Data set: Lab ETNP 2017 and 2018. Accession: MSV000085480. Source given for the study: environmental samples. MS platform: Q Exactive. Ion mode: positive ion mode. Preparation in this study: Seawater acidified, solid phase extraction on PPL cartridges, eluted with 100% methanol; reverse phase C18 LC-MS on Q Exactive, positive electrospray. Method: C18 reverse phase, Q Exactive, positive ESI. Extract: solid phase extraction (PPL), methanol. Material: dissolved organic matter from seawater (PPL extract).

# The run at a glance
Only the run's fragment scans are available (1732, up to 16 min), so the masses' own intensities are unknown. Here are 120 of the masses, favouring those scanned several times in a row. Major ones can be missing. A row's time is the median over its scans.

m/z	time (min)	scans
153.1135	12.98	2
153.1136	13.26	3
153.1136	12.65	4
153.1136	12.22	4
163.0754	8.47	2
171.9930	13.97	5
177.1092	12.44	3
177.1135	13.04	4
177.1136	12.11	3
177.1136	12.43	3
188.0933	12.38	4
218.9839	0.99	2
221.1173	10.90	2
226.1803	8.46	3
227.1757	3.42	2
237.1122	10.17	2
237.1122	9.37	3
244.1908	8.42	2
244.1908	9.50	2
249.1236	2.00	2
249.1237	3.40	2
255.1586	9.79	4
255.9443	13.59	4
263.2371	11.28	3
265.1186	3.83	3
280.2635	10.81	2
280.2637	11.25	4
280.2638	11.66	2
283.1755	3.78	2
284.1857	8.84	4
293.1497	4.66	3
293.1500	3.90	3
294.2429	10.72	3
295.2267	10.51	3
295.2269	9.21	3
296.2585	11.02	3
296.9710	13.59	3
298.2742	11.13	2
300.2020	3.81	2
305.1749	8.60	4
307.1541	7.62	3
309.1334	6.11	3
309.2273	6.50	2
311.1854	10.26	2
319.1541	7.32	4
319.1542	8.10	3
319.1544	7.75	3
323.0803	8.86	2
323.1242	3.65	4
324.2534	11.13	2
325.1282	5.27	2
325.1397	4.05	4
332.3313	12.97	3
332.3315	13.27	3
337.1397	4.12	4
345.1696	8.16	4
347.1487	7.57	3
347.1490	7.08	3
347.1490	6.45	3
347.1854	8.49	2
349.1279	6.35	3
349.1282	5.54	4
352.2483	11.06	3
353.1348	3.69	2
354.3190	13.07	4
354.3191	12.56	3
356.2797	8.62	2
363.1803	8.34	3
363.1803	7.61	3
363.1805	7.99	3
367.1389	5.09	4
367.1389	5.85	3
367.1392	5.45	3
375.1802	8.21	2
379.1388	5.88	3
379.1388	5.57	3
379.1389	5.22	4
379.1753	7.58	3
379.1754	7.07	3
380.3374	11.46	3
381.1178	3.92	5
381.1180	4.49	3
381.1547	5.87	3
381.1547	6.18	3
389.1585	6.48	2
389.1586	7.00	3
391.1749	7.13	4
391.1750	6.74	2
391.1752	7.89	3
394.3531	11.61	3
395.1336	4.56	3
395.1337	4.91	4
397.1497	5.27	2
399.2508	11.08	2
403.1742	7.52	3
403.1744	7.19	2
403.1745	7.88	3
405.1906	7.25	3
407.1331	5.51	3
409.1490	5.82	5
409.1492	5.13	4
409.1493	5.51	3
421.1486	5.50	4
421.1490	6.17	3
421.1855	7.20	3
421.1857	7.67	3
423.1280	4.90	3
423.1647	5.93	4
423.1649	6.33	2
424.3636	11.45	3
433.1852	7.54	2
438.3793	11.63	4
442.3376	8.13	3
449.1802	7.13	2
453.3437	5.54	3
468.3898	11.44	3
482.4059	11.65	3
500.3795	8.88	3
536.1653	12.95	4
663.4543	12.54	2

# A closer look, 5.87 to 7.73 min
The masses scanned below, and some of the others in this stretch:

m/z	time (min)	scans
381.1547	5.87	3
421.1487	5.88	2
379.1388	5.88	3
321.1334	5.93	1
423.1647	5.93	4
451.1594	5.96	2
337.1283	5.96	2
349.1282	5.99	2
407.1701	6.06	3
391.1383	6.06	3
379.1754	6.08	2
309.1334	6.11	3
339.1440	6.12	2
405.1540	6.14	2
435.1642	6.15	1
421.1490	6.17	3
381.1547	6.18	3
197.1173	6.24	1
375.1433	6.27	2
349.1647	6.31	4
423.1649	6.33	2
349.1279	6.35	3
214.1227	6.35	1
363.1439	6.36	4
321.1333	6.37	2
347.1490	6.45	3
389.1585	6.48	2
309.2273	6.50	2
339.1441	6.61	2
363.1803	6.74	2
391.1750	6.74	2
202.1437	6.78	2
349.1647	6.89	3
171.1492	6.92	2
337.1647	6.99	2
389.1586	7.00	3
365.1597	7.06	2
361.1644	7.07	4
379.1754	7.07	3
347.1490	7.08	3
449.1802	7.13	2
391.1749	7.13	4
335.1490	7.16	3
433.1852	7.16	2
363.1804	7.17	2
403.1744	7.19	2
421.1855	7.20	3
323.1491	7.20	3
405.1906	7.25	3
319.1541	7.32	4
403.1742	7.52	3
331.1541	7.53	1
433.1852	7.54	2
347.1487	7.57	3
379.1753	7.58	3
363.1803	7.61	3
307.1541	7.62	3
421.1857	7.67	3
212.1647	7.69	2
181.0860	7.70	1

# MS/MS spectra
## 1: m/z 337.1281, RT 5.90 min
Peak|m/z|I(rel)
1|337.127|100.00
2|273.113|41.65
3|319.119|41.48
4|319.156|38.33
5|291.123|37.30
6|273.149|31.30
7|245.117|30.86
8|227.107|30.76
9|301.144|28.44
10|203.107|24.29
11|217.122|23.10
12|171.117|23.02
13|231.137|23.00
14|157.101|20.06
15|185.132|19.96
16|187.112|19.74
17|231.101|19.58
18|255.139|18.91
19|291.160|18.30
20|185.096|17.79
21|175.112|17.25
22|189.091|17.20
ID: Ion formula C17H21O7+; adduct and structure open. Confidence 0.99.
Assigned peaks:
- m/z 157.101 C12H13+
- m/z 171.117 C13H15+
- m/z 175.112 C12H15O+
- m/z 185.096 C13H13O+
- m/z 185.132 C14H17+
- m/z 187.112 C13H15O+
- m/z 189.091 C12H13O2+
- m/z 203.107 C13H15O2+
- m/z 217.122 C14H17O2+
- m/z 227.107 C15H15O2+
- m/z 231.101 C14H15O3+
- m/z 231.137 C15H19O2+
- m/z 245.117 C15H17O3+ (C2H4O4 lost)
- m/z 273.113 C16H17O4+ (CH2O2 + H2O lost)
- m/z 291.123 C16H19O5+ (CH2O2 lost)
- m/z 319.119 C17H19O6+ (H2O lost)
- m/z 337.127 precursor

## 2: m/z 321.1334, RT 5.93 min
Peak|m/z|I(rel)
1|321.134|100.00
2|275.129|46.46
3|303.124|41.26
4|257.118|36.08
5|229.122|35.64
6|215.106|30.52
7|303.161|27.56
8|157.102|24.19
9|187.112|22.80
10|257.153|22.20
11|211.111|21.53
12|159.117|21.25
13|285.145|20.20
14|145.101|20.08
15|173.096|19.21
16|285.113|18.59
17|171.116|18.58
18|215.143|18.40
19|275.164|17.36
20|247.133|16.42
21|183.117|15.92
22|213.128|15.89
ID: Ion formula C17H21O6+; adduct and structure open. Possibly formed in the source. Confidence 1.00.
Assigned peaks:
- m/z 145.101 C11H13+
- m/z 157.102 C12H13+
- m/z 159.117 C12H15+
- m/z 171.116 C13H15+
- m/z 173.096 C12H13O+
- m/z 183.117 C14H15+
- m/z 187.112 C13H15O+
- m/z 211.111 C15H15O+
- m/z 213.128 C15H17O+
- m/z 215.106 C14H15O2+
- m/z 215.143 C15H19O+
- m/z 229.122 C15H17O2+ (C2H4O4 lost)
- m/z 247.133 C15H19O3+ (C2H2O3 lost)
- m/z 257.118 C16H17O3+ (CH2O2 + H2O lost)
- m/z 275.129 C16H19O4+ (CH2O2 lost)
- m/z 285.113 C17H17O4+ (2 H2O lost)
- m/z 321.134 precursor

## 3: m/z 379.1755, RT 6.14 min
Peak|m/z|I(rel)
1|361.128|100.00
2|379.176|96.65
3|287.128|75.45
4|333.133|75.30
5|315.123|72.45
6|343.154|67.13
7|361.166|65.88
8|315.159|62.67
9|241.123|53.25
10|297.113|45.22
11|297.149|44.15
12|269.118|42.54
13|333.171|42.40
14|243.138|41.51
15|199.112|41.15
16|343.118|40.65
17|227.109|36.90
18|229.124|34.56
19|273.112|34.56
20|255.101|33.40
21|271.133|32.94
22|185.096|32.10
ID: C20H27O7+; most likely C20H26O7 as [M+H]+. No structure assigned. Confidence 0.92.
Assigned peaks:
- m/z 185.096 C13H13O+
- m/z 199.112 C14H15O+
- m/z 241.123 C16H17O2+
- m/z 243.138 C16H19O2+
- m/z 269.118 C17H17O3+
- m/z 271.133 C17H19O3+
- m/z 273.112 C16H17O4+
- m/z 287.128 C17H19O4+ (C3H8O3 lost)
- m/z 297.113 C18H17O4+
- m/z 297.149 C19H21O3+
- m/z 315.123 C18H19O5+
- m/z 315.159 C19H23O4+ (CH2O2 + H2O lost)
- m/z 333.133 C18H21O6+ (C2H6O lost)
- m/z 333.171 C19H25O5+ (CH2O2 lost)
- m/z 343.154 C20H23O5+ (2 H2O lost)
- m/z 379.176 precursor

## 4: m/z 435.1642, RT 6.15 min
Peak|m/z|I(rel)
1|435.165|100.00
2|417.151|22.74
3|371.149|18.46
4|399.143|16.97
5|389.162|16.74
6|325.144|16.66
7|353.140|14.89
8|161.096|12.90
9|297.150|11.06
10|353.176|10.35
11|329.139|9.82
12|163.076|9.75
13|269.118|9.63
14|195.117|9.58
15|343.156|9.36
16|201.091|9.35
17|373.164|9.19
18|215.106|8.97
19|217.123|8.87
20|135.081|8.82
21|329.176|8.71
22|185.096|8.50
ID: Best ion formula, uncertain: C22H27O9+. A better scan would help confirm this. Confidence 0.59.
Assigned peaks:
- m/z 135.081 C9H11O+
- m/z 161.096 C11H13O+
- m/z 163.076 C10H11O2+
- m/z 185.096 C13H13O+
- m/z 195.117 C15H15+
- m/z 201.091 C13H13O2+
- m/z 215.106 C14H15O2+
- m/z 217.123 C14H17O2+
- m/z 269.118 C17H17O3+
- m/z 297.150 C19H21O3+
- m/z 325.144 C20H21O4+
- m/z 329.139 C19H21O5+
- m/z 329.176 C20H25O4+
- m/z 353.140 C21H21O5+
- m/z 371.149 C21H23O6+ (CH2O2 + H2O lost)
- m/z 373.164 C21H25O6+ (CH2O3 lost)
- m/z 399.143 C22H23O7+ (2 H2O lost)
- m/z 435.165 precursor

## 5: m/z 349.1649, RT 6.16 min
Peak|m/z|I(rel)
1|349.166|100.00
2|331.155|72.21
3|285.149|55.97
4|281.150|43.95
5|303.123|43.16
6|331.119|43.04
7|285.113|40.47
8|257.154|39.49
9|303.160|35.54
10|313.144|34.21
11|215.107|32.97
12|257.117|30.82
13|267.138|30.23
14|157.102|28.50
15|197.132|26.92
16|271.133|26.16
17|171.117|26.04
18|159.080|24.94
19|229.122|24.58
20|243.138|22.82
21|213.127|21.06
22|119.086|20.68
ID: C19H25O6+; most likely C19H24O6 as [M+H]+. No structure assigned. Confidence 0.90.
Assigned peaks:
- m/z 119.086 C9H11+
- m/z 157.102 C12H13+
- m/z 159.080 C11H11O+
- m/z 171.117 C13H15+
- m/z 197.132 C15H17+
- m/z 213.127 C15H17O+
- m/z 215.107 C14H15O2+
- m/z 229.122 C15H17O2+
- m/z 243.138 C16H19O2+
- m/z 257.117 C16H17O3+ (C3H8O3 lost)
- m/z 257.154 C17H21O2+ (C2H4O4 lost)
- m/z 267.138 C18H19O2+
- m/z 271.133 C17H19O3+ (C2H6O3 lost)
- m/z 285.113 C17H17O4+
- m/z 285.149 C18H21O3+ (CH2O2 + H2O lost)
- m/z 303.123 C17H19O5+ (C2H6O lost)
- m/z 303.160 C18H23O4+ (CH2O2 lost)
- m/z 313.144 C19H21O4+ (2 H2O lost)
- m/z 331.155 C19H23O5+ (H2O lost)
- m/z 349.166 precursor

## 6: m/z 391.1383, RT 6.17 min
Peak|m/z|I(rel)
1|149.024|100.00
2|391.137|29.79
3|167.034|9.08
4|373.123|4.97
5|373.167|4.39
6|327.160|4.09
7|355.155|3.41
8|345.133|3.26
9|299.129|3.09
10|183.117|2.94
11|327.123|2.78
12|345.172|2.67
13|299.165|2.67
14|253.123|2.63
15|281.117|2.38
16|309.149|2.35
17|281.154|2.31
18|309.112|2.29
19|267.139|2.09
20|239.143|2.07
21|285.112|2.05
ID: Best ion formula, uncertain: C20H23O8+. Possibly formed in the source. Confidence 0.73.
Assigned peaks:
- m/z 149.024 C8H5O3+
- m/z 167.034 C8H7O4+
- m/z 391.137 precursor

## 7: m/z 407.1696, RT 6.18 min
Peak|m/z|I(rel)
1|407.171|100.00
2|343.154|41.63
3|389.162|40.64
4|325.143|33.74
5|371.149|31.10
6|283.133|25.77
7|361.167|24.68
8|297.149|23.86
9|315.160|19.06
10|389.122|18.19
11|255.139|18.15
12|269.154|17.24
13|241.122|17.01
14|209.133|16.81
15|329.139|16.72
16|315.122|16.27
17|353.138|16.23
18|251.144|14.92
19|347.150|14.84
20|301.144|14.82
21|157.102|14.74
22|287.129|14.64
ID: C21H27O8+; most likely C21H26O8 as [M+H]+. No structure assigned. Confidence 0.86.
Assigned peaks:
- m/z 157.102 C12H13+
- m/z 209.133 C16H17+
- m/z 241.122 C16H17O2+
- m/z 251.144 C18H19O+
- m/z 255.139 C17H19O2+
- m/z 269.154 C18H21O2+
- m/z 283.133 C18H19O3+
- m/z 287.129 C17H19O4+
- m/z 297.149 C19H21O3+
- m/z 301.144 C18H21O4+
- m/z 315.122 C18H19O5+ (C3H8O3 lost)
- m/z 315.160 C19H23O4+ (C2H4O4 lost)
- m/z 325.143 C20H21O4+
- m/z 329.139 C19H21O5+ (C2H6O3 lost)
- m/z 343.154 C20H23O5+ (CH2O2 + H2O lost)
- m/z 347.150 C19H23O6+ (C2H4O2 lost)
- m/z 353.138 C21H21O5+ (3 H2O lost)
- m/z 371.149 C21H23O6+ (2 H2O lost)
- m/z 407.171 precursor

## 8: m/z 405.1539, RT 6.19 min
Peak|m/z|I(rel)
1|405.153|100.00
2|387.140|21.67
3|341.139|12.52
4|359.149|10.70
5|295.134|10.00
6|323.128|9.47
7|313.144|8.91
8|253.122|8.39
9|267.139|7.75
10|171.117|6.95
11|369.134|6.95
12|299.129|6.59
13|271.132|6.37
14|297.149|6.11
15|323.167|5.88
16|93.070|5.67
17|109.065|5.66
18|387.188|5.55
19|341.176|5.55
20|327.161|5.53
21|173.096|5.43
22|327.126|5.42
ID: Best ion formula, uncertain: C21H25O8+. A better scan would help confirm this. Confidence 0.70.
Assigned peaks:
- m/z 93.070 C7H9+
- m/z 109.065 C7H9O+
- m/z 171.117 C13H15+
- m/z 173.096 C12H13O+
- m/z 253.122 C17H17O2+
- m/z 267.139 C18H19O2+
- m/z 271.132 C17H19O3+
- m/z 295.134 C19H19O3+
- m/z 297.149 C19H21O3+
- m/z 299.129 C18H19O4+
- m/z 313.144 C19H21O4+ (C2H4O4 lost)
- m/z 323.128 C20H19O4+
- m/z 341.139 C20H21O5+ (CH2O2 + H2O lost)
- m/z 359.149 C20H23O6+ (CH2O2 lost)
- m/z 369.134 C21H21O6+ (2 H2O lost)
- m/z 405.153 precursor

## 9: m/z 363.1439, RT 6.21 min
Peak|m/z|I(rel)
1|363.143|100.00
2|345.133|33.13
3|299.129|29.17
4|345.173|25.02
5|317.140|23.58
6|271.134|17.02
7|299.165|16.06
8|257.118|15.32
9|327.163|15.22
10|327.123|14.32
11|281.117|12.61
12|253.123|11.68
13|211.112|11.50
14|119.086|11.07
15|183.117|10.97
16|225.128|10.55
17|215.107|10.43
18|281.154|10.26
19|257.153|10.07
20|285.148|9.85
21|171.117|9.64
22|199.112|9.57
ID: C19H23O7+; most likely C19H22O7 as [M+H]+. No structure assigned. Confidence 0.89.
Assigned peaks:
- m/z 119.086 C9H11+
- m/z 171.117 C13H15+
- m/z 183.117 C14H15+
- m/z 199.112 C14H15O+
- m/z 211.112 C15H15O+
- m/z 215.107 C14H15O2+
- m/z 225.128 C16H17O+
- m/z 253.123 C17H17O2+
- m/z 257.118 C16H17O3+
- m/z 257.153 C17H21O2+
- m/z 271.134 C17H19O3+ (C2H4O4 lost)
- m/z 281.117 C18H17O3+
- m/z 285.148 C18H21O3+ (CH2O4 lost)
- m/z 299.129 C18H19O4+ (CH2O2 + H2O lost)
- m/z 327.123 C19H19O5+ (2 H2O lost)
- m/z 345.133 C19H21O6+ (H2O lost)
- m/z 363.143 precursor

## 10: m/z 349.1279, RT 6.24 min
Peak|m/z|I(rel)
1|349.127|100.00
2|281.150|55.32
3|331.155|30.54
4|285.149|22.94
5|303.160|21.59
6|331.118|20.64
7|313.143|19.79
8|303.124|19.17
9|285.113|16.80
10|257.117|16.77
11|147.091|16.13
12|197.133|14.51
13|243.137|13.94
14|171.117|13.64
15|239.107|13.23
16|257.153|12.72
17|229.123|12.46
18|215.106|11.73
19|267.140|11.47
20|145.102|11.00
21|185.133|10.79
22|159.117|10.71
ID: C18H21O7+; most likely C18H20O7 as [M+H]+. No structure assigned. Confidence 0.79.
Assigned peaks:
- m/z 145.102 C11H13+
- m/z 159.117 C12H15+
- m/z 171.117 C13H15+
- m/z 185.133 C14H17+
- m/z 197.133 C15H17+
- m/z 215.106 C14H15O2+
- m/z 229.123 C15H17O2+
- m/z 239.107 C16H15O2+
- m/z 257.117 C16H17O3+ (C2H4O4 lost)
- m/z 285.113 C17H17O4+ (CH2O2 + H2O lost)
- m/z 303.124 C17H19O5+ (CH2O2 lost)
- m/z 331.118 C18H19O6+ (H2O lost)
- m/z 349.127 precursor

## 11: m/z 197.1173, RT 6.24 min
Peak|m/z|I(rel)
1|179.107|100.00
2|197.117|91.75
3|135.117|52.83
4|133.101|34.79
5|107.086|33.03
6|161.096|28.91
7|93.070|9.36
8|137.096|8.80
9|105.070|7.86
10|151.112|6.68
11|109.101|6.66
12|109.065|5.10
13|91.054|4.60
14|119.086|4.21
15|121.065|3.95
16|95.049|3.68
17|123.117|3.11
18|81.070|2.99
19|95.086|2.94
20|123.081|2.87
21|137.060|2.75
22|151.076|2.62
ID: Level 2: Loliolide | C11H16O3 | [M+H]+ | CC1(C)CC(O)CC2(C)OC(=O)C=C12. Belongs to Benzofurans.
Assigned peaks:
- m/z 81.070 C6H9+
- m/z 91.054 C7H7+
- m/z 93.070 C7H9+
- m/z 95.049 C6H7O+
- m/z 95.086 C7H11+
- m/z 105.070 C8H9+ (C3H8O3 lost)
- m/z 107.086 C8H11+ (C3H6O3 lost)
- m/z 109.065 C7H9O+ (C4H8O2 lost)
- m/z 109.101 C8H13+ (C3H4O3 lost)
- m/z 119.086 C9H11+ (C2H6O3 lost)
- m/z 121.065 C8H9O+ (C3H8O2 lost)
- m/z 123.081 C8H11O+ (C3H6O2 lost)
- m/z 123.117 C9H15+ (C2H2O3 lost)
- m/z 133.101 C10H13+ (CH2O2 + H2O lost)
- m/z 135.117 C10H15+ (CH2O3 lost)
- m/z 137.060 C8H9O2+ (C3H8O lost)
- m/z 137.096 C9H13O+ (C2H4O2 lost)
- m/z 151.076 C9H11O2+ (C2H6O lost)
- m/z 151.112 C10H15O+ (CH2O2 lost)
- m/z 161.096 C11H13O+ (2 H2O lost)
- m/z 179.107 C11H15O2+ (H2O lost)
- m/z 197.117 precursor

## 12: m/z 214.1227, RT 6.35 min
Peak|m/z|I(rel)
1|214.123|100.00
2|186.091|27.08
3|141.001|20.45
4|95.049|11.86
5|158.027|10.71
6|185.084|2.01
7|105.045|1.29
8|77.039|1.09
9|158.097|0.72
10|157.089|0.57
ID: Ion formula C14H16NO+; adduct and structure open. Confidence 1.00.
Assigned peaks:
- m/z 77.039 C6H5+
- m/z 95.049 C6H7O+
- m/z 186.091 C12H12NO+ (C2H4 lost)
- m/z 214.123 precursor

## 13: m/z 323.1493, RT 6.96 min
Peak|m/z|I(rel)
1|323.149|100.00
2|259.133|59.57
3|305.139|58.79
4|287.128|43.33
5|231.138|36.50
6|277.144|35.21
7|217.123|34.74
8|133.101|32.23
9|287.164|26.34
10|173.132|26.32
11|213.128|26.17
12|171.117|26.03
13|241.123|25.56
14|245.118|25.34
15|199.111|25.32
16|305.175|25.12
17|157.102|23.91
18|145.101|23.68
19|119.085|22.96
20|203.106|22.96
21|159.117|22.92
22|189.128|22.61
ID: C17H23O6+; most likely C17H22O6 as [M+H]+. No structure assigned. Confidence 0.84.
Candidates for C17H22O6 [M+H]+, with the chance of each:
- 0.07 Cochliospicin A, CCC1(C)C(=O)C2=C(C(=O)C13CC(O)C(=O)O3)C(C)C(C)OC2
- 0.07 CC1CCC23C4C(=O)OC2(OC2OC(=O)C4C2(C)C3(C)C)C1O
- 0.86 not listed
Assigned peaks:
- m/z 119.085 C9H11+
- m/z 133.101 C10H13+
- m/z 145.101 C11H13+
- m/z 157.102 C12H13+
- m/z 159.117 C12H15+
- m/z 171.117 C13H15+
- m/z 173.132 C13H17+
- m/z 189.128 C13H17O+
- m/z 199.111 C14H15O+
- m/z 203.106 C13H15O2+
- m/z 213.128 C15H17O+
- m/z 217.123 C14H17O2+
- m/z 231.138 C15H19O2+ (C2H4O4 lost)
- m/z 241.123 C16H17O2+
- m/z 245.118 C15H17O3+ (C2H6O3 lost)
- m/z 259.133 C16H19O3+ (CH2O2 + H2O lost)
- m/z 277.144 C16H21O4+ (CH2O2 lost)
- m/z 287.128 C17H19O4+ (2 H2O lost)
- m/z 305.139 C17H21O5+ (H2O lost)
- m/z 323.149 precursor

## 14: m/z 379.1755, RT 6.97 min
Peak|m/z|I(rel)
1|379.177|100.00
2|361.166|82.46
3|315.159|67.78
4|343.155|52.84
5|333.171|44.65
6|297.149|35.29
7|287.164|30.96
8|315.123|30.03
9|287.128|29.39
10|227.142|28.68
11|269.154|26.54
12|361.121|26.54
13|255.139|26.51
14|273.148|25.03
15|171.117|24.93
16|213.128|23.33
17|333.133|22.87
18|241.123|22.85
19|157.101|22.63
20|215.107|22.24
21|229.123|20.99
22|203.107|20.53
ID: C20H27O7+; most likely C20H26O7 as [M+H]+. No structure assigned. Confidence 0.92.
Assigned peaks:
- m/z 157.101 C12H13+
- m/z 171.117 C13H15+
- m/z 203.107 C13H15O2+
- m/z 213.128 C15H17O+
- m/z 215.107 C14H15O2+
- m/z 227.142 C16H19O+
- m/z 229.123 C15H17O2+
- m/z 241.123 C16H17O2+
- m/z 255.139 C17H19O2+
- m/z 269.154 C18H21O2+
- m/z 273.148 C17H21O3+
- m/z 287.128 C17H19O4+ (C3H8O3 lost)
- m/z 287.164 C18H23O3+ (C2H4O4 lost)
- m/z 297.149 C19H21O3+
- m/z 315.123 C18H19O5+
- m/z 315.159 C19H23O4+ (CH2O2 + H2O lost)
- m/z 333.133 C18H21O6+ (C2H6O lost)
- m/z 333.171 C19H25O5+ (CH2O2 lost)
- m/z 343.155 C20H23O5+ (2 H2O lost)
- m/z 361.166 C20H25O6+ (H2O lost)
- m/z 379.177 precursor

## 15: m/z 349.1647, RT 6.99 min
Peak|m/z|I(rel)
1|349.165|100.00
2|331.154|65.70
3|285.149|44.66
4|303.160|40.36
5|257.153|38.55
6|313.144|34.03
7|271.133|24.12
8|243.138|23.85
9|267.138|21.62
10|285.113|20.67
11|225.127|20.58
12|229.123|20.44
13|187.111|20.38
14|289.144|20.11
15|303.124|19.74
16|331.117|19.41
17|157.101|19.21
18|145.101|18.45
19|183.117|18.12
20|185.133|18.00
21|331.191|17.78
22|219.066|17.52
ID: C19H25O6+; most likely C19H24O6 as [M+H]+. No structure assigned. Confidence 0.89.
Assigned peaks:
- m/z 145.101 C11H13+
- m/z 157.101 C12H13+
- m/z 183.117 C14H15+
- m/z 185.133 C14H17+
- m/z 187.111 C13H15O+
- m/z 219.066 C12H11O4+
- m/z 225.127 C16H17O+
- m/z 229.123 C15H17O2+
- m/z 243.138 C16H19O2+
- m/z 257.153 C17H21O2+ (C2H4O4 lost)
- m/z 267.138 C18H19O2+
- m/z 271.133 C17H19O3+ (C2H6O3 lost)
- m/z 285.113 C17H17O4+
- m/z 285.149 C18H21O3+ (CH2O2 + H2O lost)
- m/z 289.144 C17H21O4+ (C2H4O2 lost)
- m/z 303.124 C17H19O5+ (C2H6O lost)
- m/z 303.160 C18H23O4+ (CH2O2 lost)
- m/z 313.144 C19H21O4+ (2 H2O lost)
- m/z 331.154 C19H23O5+ (H2O lost)
- m/z 349.165 precursor

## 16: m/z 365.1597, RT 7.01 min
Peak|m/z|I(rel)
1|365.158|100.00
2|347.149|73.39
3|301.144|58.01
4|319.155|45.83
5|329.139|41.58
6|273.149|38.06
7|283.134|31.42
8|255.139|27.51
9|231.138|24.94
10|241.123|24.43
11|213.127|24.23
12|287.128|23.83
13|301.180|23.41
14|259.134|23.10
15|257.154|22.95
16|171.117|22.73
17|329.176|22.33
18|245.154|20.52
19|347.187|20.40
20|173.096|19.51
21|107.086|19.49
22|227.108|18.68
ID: C19H25O7+; most likely C19H24O7 as [M+H]+. No structure assigned. Confidence 0.89.
Assigned peaks:
- m/z 107.086 C8H11+
- m/z 171.117 C13H15+
- m/z 173.096 C12H13O+
- m/z 213.127 C15H17O+
- m/z 227.108 C15H15O2+
- m/z 231.138 C15H19O2+
- m/z 241.123 C16H17O2+
- m/z 245.154 C16H21O2+
- m/z 255.139 C17H19O2+
- m/z 257.154 C17H21O2+
- m/z 259.134 C16H19O3+
- m/z 273.149 C17H21O3+ (C2H4O4 lost)
- m/z 283.134 C18H19O3+
- m/z 287.128 C17H19O4+ (C2H6O3 lost)
- m/z 301.144 C18H21O4+ (CH2O2 + H2O lost)
- m/z 319.155 C18H23O5+ (CH2O2 lost)
- m/z 329.139 C19H21O5+ (2 H2O lost)
- m/z 347.149 C19H23O6+ (H2O lost)
- m/z 365.158 precursor

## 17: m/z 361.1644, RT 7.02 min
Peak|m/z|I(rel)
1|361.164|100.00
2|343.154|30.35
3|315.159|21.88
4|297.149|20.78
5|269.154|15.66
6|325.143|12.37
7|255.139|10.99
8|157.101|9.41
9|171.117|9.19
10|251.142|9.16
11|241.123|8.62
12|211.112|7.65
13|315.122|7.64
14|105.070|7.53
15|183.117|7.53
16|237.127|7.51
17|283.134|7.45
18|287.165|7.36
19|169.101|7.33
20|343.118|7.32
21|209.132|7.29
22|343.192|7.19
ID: Ion formula C20H25O6+; adduct and structure open. Confidence 1.00.
Assigned peaks:
- m/z 105.070 C8H9+
- m/z 157.101 C12H13+
- m/z 169.101 C13H13+
- m/z 171.117 C13H15+
- m/z 183.117 C14H15+
- m/z 209.132 C16H17+
- m/z 211.112 C15H15O+
- m/z 237.127 C17H17O+
- m/z 241.123 C16H17O2+
- m/z 255.139 C17H19O2+
- m/z 269.154 C18H21O2+ (C2H4O4 lost)
- m/z 283.134 C18H19O3+ (C2H6O3 lost)
- m/z 287.165 C18H23O3+ (C2H2O3 lost)
- m/z 297.149 C19H21O3+ (CH2O2 + H2O lost)
- m/z 315.122 C18H19O5+ (C2H6O lost)
- m/z 315.159 C19H23O4+ (CH2O2 lost)
- m/z 325.143 C20H21O4+ (2 H2O lost)
- m/z 343.154 C20H23O5+ (H2O lost)
- m/z 361.164 precursor

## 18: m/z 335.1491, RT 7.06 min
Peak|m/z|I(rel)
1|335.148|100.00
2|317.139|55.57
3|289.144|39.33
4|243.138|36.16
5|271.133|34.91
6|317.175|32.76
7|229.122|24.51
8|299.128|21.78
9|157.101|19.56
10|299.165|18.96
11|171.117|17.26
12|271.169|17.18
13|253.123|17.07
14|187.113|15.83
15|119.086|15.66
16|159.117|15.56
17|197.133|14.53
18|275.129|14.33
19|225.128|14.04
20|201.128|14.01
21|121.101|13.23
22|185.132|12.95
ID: C18H23O6+; most likely C18H22O6 as [M+H]+. No structure assigned. Confidence 0.75.
Assigned peaks:
- m/z 119.086 C9H11+
- m/z 121.101 C9H13+
- m/z 157.101 C12H13+
- m/z 159.117 C12H15+
- m/z 171.117 C13H15+
- m/z 185.132 C14H17+
- m/z 197.133 C15H17+
- m/z 201.128 C14H17O+
- m/z 225.128 C16H17O+
- m/z 229.122 C15H17O2+
- m/z 243.138 C16H19O2+ (C2H4O4 lost)
- m/z 253.123 C17H17O2+
- m/z 271.133 C17H19O3+ (CH2O2 + H2O lost)
- m/z 275.129 C16H19O4+ (C2H4O2 lost)
- m/z 289.144 C17H21O4+ (CH2O2 lost)
- m/z 299.128 C18H19O4+ (2 H2O lost)
- m/z 317.139 C18H21O5+ (H2O lost)
- m/z 335.148 precursor

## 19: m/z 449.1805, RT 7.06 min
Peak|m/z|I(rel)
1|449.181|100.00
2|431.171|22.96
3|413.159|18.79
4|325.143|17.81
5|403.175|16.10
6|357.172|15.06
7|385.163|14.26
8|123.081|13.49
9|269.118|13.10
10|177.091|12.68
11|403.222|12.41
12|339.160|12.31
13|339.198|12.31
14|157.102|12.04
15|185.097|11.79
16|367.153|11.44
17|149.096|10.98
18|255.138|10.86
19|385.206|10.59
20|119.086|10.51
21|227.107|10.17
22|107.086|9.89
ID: Ion formula C23H29O9+; adduct and structure open. Confidence 0.94.
Assigned peaks:
- m/z 107.086 C8H11+
- m/z 119.086 C9H11+
- m/z 123.081 C8H11O+
- m/z 149.096 C10H13O+
- m/z 157.102 C12H13+
- m/z 177.091 C11H13O2+
- m/z 185.097 C13H13O+
- m/z 227.107 C15H15O2+
- m/z 255.138 C17H19O2+
- m/z 269.118 C17H17O3+
- m/z 325.143 C20H21O4+
- m/z 339.160 C21H23O4+
- m/z 367.153 C22H23O5+
- m/z 403.175 C22H27O7+ (CH2O2 lost)
- m/z 413.159 C23H25O7+ (2 H2O lost)
- m/z 431.171 C23H27O8+ (H2O lost)
- m/z 449.181 precursor

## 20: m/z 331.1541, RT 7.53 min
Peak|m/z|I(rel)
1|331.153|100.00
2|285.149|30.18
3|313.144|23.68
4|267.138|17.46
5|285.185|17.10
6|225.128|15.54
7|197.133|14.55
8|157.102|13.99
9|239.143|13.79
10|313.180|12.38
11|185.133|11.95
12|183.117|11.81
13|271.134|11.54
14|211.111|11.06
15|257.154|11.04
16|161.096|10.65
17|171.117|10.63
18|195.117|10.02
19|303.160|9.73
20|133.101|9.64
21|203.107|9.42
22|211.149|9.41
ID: Ion formula C19H23O5+; adduct and structure open. Confidence 1.00.
Assigned peaks:
- m/z 133.101 C10H13+
- m/z 157.102 C12H13+
- m/z 161.096 C11H13O+
- m/z 171.117 C13H15+
- m/z 183.117 C14H15+
- m/z 185.133 C14H17+
- m/z 195.117 C15H15+
- m/z 197.133 C15H17+
- m/z 203.107 C13H15O2+
- m/z 211.111 C15H15O+
- m/z 211.149 C16H19+
- m/z 225.128 C16H17O+
- m/z 239.143 C17H19O+ (C2H4O4 lost)
- m/z 257.154 C17H21O2+ (C2H2O3 lost)
- m/z 267.138 C18H19O2+ (CH2O2 + H2O lost)
- m/z 271.134 C17H19O3+ (C2H4O2 lost)
- m/z 285.149 C18H21O3+ (CH2O2 lost)
- m/z 303.160 C18H23O4+ (CO lost)
- m/z 313.144 C19H21O4+ (H2O lost)
- m/z 331.153 precursor

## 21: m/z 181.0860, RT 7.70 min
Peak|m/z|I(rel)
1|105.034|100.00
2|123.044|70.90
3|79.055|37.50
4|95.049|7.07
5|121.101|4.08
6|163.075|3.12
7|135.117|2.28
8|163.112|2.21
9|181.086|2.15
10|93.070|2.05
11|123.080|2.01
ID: C10H13O3+; most likely C10H12O3 as [M+H]+. No structure assigned. Confidence 1.00. Class: Benzene and substituted derivatives.
Candidates for C10H12O3 [M+H]+, with the chance of each:
- 0.28 2-hydroxypropyl benzoate, CC(O)COC(=O)c1ccccc1
- 0.16 1-hydroxypropan-2-yl benzoate, CC(CO)OC(=O)c1ccccc1
- 0.05 3-hydroxypropyl benzoate, O=C(OCCCO)c1ccccc1
- 0.51 not listed
Assigned peaks:
- m/z 79.055 C6H7+
- m/z 95.049 C6H7O+ (C4H6O2 lost)
- m/z 105.034 C7H5O+ (C3H8O2 lost)
- m/z 123.044 C7H7O2+ (C3H6O lost)
- m/z 181.086 precursor

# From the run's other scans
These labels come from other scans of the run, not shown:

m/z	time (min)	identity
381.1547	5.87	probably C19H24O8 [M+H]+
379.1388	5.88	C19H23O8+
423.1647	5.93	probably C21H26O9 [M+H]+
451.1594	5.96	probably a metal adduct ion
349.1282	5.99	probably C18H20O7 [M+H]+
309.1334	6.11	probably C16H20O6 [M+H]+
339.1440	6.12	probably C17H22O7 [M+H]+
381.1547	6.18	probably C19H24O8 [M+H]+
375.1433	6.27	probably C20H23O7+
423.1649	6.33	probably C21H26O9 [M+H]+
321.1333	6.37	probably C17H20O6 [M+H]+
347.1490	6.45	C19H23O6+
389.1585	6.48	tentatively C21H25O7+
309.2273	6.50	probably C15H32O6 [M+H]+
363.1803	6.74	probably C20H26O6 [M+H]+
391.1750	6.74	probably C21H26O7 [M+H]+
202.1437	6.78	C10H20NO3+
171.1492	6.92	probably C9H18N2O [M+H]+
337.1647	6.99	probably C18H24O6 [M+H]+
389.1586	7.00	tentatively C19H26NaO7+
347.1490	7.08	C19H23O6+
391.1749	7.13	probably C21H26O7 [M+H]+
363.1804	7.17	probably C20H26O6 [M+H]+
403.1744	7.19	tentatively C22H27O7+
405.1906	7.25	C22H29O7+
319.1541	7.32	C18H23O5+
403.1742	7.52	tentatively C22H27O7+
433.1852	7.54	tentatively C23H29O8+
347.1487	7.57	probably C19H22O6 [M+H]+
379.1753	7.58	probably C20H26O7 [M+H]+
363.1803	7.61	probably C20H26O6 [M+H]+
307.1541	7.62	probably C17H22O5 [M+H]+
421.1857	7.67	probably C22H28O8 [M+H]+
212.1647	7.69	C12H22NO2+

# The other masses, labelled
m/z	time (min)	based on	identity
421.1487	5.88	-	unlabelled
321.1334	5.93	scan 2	C17H21O6+
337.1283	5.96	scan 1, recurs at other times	C17H21O7+ (perhaps background, or a peak's tail)
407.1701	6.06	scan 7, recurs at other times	probably C21H26O8 [M+H]+ (perhaps background, or a peak's tail)
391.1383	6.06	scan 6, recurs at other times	tentatively C20H23O8+ (perhaps background, or a peak's tail)
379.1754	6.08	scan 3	probably C20H26O7 [M+H]+
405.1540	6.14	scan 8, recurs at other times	tentatively C21H25O8+ (perhaps background, or a peak's tail)
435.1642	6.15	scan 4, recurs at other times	tentatively C22H27O9+ (perhaps background, or a peak's tail)
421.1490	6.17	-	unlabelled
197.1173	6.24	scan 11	putatively Loliolide, C11H16O3 [M+H]+
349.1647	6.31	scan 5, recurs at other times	probably C19H24O6 [M+H]+ (perhaps background, or a peak's tail)
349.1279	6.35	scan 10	probably C18H20O7 [M+H]+
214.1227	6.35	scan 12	C14H16NO+
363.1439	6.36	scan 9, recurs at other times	probably C19H22O7 [M+H]+ (perhaps background, or a peak's tail)
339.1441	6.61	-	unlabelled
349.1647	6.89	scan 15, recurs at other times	probably C19H24O6 [M+H]+ (perhaps background, or a peak's tail)
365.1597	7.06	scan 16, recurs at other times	probably C19H24O7 [M+H]+ (perhaps background, or a peak's tail)
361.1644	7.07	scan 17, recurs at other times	C20H25O6+ (perhaps background, or a peak's tail)
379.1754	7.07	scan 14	probably C20H26O7 [M+H]+
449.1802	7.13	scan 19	C23H29O9+
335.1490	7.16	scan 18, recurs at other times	probably C18H22O6 [M+H]+ (perhaps background, or a peak's tail)
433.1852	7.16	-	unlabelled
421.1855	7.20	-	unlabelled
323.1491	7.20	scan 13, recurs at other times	probably C17H22O6 [M+H]+ (perhaps background, or a peak's tail)
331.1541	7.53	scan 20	C19H23O5+
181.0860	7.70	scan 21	probably C10H12O3 [M+H]+